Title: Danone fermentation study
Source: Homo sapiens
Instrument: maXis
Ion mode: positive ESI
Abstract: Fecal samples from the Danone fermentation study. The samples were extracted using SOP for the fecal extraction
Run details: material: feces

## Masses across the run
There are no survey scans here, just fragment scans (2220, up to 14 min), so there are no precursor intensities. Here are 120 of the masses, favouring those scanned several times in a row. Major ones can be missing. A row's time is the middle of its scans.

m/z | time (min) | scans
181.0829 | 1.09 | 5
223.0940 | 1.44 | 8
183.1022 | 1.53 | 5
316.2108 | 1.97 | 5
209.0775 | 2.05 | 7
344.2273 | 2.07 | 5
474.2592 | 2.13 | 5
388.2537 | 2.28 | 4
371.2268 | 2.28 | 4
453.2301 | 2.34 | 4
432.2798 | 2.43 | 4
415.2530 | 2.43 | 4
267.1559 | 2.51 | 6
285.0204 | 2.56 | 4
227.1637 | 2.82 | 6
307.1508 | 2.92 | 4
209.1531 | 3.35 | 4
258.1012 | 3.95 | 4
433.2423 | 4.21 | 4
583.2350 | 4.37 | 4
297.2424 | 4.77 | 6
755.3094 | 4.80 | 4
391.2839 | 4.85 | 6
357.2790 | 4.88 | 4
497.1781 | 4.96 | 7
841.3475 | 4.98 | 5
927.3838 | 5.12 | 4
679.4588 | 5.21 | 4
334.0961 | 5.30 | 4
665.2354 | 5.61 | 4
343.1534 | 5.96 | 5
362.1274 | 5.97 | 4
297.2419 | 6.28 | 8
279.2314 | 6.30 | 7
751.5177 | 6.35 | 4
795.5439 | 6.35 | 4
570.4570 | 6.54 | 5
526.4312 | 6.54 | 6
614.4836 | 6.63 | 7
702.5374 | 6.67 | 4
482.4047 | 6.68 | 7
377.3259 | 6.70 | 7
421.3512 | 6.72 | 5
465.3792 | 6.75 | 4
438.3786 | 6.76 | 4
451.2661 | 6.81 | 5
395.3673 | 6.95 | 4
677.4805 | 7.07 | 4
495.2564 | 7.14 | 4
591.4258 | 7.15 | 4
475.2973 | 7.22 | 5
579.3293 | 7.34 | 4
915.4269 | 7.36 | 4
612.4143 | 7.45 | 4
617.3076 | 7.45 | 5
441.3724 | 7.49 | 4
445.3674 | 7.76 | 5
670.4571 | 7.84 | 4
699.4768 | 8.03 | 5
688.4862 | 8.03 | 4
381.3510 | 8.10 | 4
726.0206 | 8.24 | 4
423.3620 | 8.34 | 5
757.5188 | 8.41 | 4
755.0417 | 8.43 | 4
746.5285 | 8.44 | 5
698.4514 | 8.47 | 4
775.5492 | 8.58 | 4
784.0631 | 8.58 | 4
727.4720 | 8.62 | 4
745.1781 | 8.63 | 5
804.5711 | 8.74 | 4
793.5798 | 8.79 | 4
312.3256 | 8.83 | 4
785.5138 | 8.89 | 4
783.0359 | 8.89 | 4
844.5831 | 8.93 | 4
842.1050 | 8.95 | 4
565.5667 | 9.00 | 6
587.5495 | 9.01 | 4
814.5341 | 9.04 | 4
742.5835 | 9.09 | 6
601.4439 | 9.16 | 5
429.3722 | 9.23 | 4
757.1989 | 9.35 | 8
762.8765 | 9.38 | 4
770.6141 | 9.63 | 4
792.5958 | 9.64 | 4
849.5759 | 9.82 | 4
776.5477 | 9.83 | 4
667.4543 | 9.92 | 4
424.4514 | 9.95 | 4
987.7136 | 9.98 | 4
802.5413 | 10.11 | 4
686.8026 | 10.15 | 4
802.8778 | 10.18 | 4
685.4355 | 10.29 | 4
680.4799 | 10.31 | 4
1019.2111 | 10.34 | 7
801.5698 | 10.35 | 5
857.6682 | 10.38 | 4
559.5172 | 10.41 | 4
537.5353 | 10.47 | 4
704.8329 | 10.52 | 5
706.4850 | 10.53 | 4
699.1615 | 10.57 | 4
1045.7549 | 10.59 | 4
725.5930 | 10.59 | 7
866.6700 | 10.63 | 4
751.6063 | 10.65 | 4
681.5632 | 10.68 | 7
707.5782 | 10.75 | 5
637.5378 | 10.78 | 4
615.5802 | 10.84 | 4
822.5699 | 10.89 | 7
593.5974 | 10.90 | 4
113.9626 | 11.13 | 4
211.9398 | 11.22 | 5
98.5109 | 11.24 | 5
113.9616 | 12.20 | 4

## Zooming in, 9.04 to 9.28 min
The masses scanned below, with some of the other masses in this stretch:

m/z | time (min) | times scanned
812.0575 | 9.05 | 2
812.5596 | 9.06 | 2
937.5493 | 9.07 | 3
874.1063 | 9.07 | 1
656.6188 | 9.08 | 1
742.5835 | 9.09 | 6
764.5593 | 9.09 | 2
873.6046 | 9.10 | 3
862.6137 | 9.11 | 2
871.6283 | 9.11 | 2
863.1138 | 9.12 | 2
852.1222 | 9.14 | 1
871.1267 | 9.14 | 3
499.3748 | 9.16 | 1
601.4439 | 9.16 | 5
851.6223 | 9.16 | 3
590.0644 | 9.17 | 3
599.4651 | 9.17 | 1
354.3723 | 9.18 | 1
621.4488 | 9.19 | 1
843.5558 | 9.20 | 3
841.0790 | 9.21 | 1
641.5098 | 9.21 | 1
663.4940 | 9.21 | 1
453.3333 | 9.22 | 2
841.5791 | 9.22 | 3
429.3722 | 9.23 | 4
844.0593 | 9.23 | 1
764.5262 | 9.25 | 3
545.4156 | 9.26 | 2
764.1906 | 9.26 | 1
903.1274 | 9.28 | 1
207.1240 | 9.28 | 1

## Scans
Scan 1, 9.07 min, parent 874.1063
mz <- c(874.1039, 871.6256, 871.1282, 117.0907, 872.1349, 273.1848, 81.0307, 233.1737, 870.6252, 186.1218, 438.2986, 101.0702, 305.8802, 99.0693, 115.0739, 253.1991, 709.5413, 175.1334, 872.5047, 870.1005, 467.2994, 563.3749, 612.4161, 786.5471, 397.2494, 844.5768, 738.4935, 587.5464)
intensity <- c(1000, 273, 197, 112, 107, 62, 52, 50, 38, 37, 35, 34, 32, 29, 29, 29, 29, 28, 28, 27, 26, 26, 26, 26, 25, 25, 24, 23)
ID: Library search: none. Formula: undetermined. By mass alone: 117.0907 C6H13O2+, 101.0702 C4H9N2O+.

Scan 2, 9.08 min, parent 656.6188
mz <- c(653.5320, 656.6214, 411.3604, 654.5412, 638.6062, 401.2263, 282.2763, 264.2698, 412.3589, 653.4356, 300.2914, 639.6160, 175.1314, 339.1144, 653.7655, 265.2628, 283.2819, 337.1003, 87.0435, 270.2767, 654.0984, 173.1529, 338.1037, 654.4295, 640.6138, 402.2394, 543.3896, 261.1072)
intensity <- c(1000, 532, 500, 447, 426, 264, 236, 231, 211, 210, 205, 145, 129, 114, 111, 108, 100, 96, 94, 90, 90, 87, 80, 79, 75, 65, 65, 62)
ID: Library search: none. Formula: undetermined. Mass differences fit H2O to 638.6062. By mass alone: 173.1529 C10H21O2+, 87.0435 C4H7O2+.

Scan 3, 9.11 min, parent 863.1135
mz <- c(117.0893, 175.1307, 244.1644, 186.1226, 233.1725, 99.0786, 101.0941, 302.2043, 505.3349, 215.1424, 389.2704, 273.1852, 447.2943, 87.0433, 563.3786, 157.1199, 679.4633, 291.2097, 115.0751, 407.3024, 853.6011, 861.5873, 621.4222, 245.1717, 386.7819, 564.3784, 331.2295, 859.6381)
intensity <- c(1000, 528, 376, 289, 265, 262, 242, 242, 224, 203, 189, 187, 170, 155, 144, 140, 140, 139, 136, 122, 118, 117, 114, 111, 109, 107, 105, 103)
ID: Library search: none. Formula: undetermined. By mass alone: 115.0751 C6H11O2+, 87.0433 C4H7O2+.

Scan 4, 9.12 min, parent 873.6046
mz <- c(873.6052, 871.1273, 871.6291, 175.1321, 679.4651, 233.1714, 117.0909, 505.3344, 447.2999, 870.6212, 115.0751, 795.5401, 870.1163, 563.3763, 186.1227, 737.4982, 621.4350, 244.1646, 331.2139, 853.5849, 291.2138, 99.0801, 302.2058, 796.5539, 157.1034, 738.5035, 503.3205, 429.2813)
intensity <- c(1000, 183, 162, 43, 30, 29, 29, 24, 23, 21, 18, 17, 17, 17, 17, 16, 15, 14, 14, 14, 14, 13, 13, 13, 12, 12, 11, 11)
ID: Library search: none. Formula: undetermined. By mass alone: 117.0909 C6H13O2+, 115.0751 C6H11O2+, 99.0801 C6H11O+.

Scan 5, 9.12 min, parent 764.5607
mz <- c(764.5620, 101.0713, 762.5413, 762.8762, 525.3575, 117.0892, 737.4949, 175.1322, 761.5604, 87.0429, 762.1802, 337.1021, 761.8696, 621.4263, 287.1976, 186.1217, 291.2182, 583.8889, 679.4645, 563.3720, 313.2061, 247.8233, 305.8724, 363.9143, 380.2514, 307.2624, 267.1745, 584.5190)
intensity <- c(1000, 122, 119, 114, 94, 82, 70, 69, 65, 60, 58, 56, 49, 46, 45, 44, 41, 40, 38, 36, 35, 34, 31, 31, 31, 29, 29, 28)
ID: Ion formula probably C42H79NNaO9+. This ion alone may not settle the call.

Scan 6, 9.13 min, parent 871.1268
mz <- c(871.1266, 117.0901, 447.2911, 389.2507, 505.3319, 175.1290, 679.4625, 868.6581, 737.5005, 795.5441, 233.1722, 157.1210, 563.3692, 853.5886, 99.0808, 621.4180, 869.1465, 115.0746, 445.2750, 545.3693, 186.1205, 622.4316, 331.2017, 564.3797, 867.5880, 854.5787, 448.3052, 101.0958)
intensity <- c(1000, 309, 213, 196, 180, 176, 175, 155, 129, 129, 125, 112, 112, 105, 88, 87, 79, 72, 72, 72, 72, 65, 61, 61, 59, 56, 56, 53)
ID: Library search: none. Formula: undetermined. By mass alone: 101.0958 C6H13O+.

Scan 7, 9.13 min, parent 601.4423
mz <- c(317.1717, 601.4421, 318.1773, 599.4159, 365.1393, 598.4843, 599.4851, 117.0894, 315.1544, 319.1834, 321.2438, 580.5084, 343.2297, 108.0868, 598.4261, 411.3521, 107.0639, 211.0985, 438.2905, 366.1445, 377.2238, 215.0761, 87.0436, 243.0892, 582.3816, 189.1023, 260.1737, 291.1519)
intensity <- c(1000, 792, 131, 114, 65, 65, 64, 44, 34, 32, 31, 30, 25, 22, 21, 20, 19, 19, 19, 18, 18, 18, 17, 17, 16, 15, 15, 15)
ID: Ion formula probably C37H61O6+. This scan alone may not settle the call.
Annotated peaks:
- 117.0894 C6H13O2+
- 317.1717 C19H25O4+
- 601.4421 precursor

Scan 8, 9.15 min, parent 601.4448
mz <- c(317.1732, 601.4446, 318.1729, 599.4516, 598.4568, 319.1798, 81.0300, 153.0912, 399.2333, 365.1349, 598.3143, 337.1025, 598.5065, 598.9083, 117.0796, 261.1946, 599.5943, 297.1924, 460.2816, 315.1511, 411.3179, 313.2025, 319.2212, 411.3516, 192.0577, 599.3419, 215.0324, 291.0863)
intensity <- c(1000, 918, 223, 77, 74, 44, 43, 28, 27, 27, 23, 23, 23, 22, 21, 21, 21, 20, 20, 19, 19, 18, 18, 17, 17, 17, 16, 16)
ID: Ion formula probably C37H61O6+. This scan alone may not settle the call.
Annotated peaks:
- 317.1732 C19H25O4+
- 601.4446 precursor

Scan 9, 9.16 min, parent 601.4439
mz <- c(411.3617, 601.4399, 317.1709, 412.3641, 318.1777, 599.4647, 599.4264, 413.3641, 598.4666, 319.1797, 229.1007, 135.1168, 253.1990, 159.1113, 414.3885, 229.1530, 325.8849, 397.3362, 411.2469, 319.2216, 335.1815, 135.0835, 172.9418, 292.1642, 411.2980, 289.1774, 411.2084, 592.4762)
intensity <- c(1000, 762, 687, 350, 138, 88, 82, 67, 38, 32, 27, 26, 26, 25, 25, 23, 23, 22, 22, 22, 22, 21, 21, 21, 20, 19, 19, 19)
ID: Ion formula probably C37H61O6+. This scan alone may not settle the call.

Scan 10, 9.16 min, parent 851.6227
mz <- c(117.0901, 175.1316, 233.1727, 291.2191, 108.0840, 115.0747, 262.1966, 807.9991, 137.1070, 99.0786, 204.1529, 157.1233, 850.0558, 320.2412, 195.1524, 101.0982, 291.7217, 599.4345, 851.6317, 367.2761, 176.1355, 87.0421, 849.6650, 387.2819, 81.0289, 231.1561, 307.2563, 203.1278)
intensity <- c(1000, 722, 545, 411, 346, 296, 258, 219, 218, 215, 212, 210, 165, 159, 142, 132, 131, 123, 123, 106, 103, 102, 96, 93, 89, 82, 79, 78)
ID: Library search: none. Formula: undetermined. By mass alone: 137.1070 C8H13N2+.

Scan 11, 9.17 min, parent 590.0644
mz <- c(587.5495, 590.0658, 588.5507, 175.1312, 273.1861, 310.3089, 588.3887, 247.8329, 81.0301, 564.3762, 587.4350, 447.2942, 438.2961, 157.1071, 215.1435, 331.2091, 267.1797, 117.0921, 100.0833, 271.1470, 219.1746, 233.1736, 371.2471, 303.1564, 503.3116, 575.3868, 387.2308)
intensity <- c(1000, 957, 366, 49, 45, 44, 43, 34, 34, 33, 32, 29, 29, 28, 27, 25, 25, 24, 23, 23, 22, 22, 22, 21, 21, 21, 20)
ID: Likely inorganic or metal-containing ion. This scan alone may not settle the call.

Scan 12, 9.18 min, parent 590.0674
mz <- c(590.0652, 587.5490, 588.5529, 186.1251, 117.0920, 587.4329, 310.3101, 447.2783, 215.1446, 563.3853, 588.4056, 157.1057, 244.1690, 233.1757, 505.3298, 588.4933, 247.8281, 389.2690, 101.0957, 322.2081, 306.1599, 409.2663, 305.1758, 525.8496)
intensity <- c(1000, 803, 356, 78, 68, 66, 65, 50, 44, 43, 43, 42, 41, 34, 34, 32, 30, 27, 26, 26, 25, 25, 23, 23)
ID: Likely inorganic or metal-containing ion.

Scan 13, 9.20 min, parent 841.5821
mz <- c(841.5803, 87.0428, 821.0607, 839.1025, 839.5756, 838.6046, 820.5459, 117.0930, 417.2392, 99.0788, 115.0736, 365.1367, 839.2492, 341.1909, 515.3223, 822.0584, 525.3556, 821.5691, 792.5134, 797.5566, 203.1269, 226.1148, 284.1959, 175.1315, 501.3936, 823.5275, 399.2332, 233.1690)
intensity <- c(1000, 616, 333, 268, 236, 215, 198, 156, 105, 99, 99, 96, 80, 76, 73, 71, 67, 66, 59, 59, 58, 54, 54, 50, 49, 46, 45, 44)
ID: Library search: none. Formula: undetermined. Mass differences fit HF to 821.5691. By mass alone: 87.0428 C4H7O2+.

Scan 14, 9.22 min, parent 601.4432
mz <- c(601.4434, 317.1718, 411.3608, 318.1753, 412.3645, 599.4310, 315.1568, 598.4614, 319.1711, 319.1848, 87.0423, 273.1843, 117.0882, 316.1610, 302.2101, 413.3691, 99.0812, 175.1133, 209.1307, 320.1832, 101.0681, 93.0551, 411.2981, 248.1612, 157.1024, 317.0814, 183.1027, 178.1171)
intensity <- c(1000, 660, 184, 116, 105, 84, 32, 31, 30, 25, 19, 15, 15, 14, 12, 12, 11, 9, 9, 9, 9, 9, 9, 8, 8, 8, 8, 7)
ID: Ion formula probably C37H61O6+. This scan alone may not settle the call.
Annotated peaks:
- 315.1568 C19H23O4+
- 317.1718 C19H25O4+
- 411.3608 C29H47O+
- 601.4434 precursor

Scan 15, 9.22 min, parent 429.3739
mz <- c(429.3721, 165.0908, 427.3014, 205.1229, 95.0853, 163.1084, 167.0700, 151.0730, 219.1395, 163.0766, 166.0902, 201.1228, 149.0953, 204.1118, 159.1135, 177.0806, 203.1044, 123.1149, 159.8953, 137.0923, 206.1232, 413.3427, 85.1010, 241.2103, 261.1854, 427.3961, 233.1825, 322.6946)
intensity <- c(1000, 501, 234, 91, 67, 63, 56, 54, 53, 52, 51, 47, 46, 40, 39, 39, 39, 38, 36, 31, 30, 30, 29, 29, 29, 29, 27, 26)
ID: Composition C29H49O2+; not identified further. This scan alone may not settle the call.

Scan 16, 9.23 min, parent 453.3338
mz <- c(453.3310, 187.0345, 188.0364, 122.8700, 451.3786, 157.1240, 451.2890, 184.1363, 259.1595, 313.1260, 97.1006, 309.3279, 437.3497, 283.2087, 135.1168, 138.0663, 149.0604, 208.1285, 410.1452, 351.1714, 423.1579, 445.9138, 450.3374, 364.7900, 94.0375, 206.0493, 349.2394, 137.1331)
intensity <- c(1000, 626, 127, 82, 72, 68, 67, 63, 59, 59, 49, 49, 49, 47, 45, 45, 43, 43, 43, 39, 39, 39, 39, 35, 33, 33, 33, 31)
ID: Ion formula probably C30H45O3+. This scan alone may not settle the call.

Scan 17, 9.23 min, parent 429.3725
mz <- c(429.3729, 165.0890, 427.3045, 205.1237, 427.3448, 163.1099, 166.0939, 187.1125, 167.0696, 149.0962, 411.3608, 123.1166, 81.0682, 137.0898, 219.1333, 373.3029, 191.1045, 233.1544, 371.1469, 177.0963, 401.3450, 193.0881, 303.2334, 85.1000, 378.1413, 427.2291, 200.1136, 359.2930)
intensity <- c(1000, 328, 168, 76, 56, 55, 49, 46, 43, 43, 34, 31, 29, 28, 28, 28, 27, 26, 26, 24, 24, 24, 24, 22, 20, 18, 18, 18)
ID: Composition C29H49O2+; not identified further.

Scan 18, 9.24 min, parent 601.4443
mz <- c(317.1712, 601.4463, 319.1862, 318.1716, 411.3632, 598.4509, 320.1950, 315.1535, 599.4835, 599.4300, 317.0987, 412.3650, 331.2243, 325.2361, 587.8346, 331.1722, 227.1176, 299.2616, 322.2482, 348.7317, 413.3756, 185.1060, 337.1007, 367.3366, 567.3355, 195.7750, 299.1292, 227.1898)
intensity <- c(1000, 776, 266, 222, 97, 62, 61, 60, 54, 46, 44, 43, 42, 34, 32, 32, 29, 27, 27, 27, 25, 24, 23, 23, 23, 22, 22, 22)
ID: Ion formula probably C37H61O6+. This scan alone may not settle the call.
Annotated peaks:
- 317.1712 C19H25O4+
- 331.2243 C21H31O3+
- 601.4463 precursor

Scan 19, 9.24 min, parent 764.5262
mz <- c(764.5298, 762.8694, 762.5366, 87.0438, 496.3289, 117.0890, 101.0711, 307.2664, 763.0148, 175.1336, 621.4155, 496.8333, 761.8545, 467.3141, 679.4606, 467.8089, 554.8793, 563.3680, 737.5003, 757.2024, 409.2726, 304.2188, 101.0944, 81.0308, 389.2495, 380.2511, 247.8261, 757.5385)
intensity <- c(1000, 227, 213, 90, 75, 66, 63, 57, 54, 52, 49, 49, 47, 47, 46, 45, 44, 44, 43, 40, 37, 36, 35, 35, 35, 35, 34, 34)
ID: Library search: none. Formula: undetermined. By mass alone: 101.0711 C4H9N2O+, 87.0438 C4H7O2+.

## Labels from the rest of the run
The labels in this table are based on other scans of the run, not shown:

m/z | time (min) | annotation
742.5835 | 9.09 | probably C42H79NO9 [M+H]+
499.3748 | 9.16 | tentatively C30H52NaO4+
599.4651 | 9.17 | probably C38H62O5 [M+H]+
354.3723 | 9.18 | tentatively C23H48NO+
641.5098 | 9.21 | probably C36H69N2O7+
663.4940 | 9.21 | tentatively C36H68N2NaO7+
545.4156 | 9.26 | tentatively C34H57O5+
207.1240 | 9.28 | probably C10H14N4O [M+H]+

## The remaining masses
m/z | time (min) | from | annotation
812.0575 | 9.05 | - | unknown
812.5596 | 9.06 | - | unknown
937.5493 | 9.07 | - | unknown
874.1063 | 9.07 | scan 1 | unknown
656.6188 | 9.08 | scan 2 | unknown
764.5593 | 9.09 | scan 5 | tentatively C42H79NNaO9+
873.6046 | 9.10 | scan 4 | unknown
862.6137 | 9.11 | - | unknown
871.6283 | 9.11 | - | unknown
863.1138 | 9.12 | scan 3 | unknown
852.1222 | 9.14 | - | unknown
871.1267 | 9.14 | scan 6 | unknown
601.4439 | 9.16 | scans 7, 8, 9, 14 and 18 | tentatively C37H61O6+
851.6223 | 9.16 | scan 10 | unknown
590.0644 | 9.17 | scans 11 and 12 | probably an inorganic or metal-containing ion
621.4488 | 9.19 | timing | probably [M+Na]+ of the molecule that gives 599.4651 (C38H62O5)
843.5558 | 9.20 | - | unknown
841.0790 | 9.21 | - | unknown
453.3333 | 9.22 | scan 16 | tentatively C30H45O3+
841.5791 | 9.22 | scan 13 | unknown
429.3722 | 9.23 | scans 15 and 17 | probably C29H49O2+
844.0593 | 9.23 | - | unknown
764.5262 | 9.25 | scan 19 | unknown
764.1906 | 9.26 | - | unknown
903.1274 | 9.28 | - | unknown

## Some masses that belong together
- At 9.17 min, 2 masses probably come from one molecule, C38H62O5: 599.4651 [M+H]+ and 621.4488 [M+Na]+.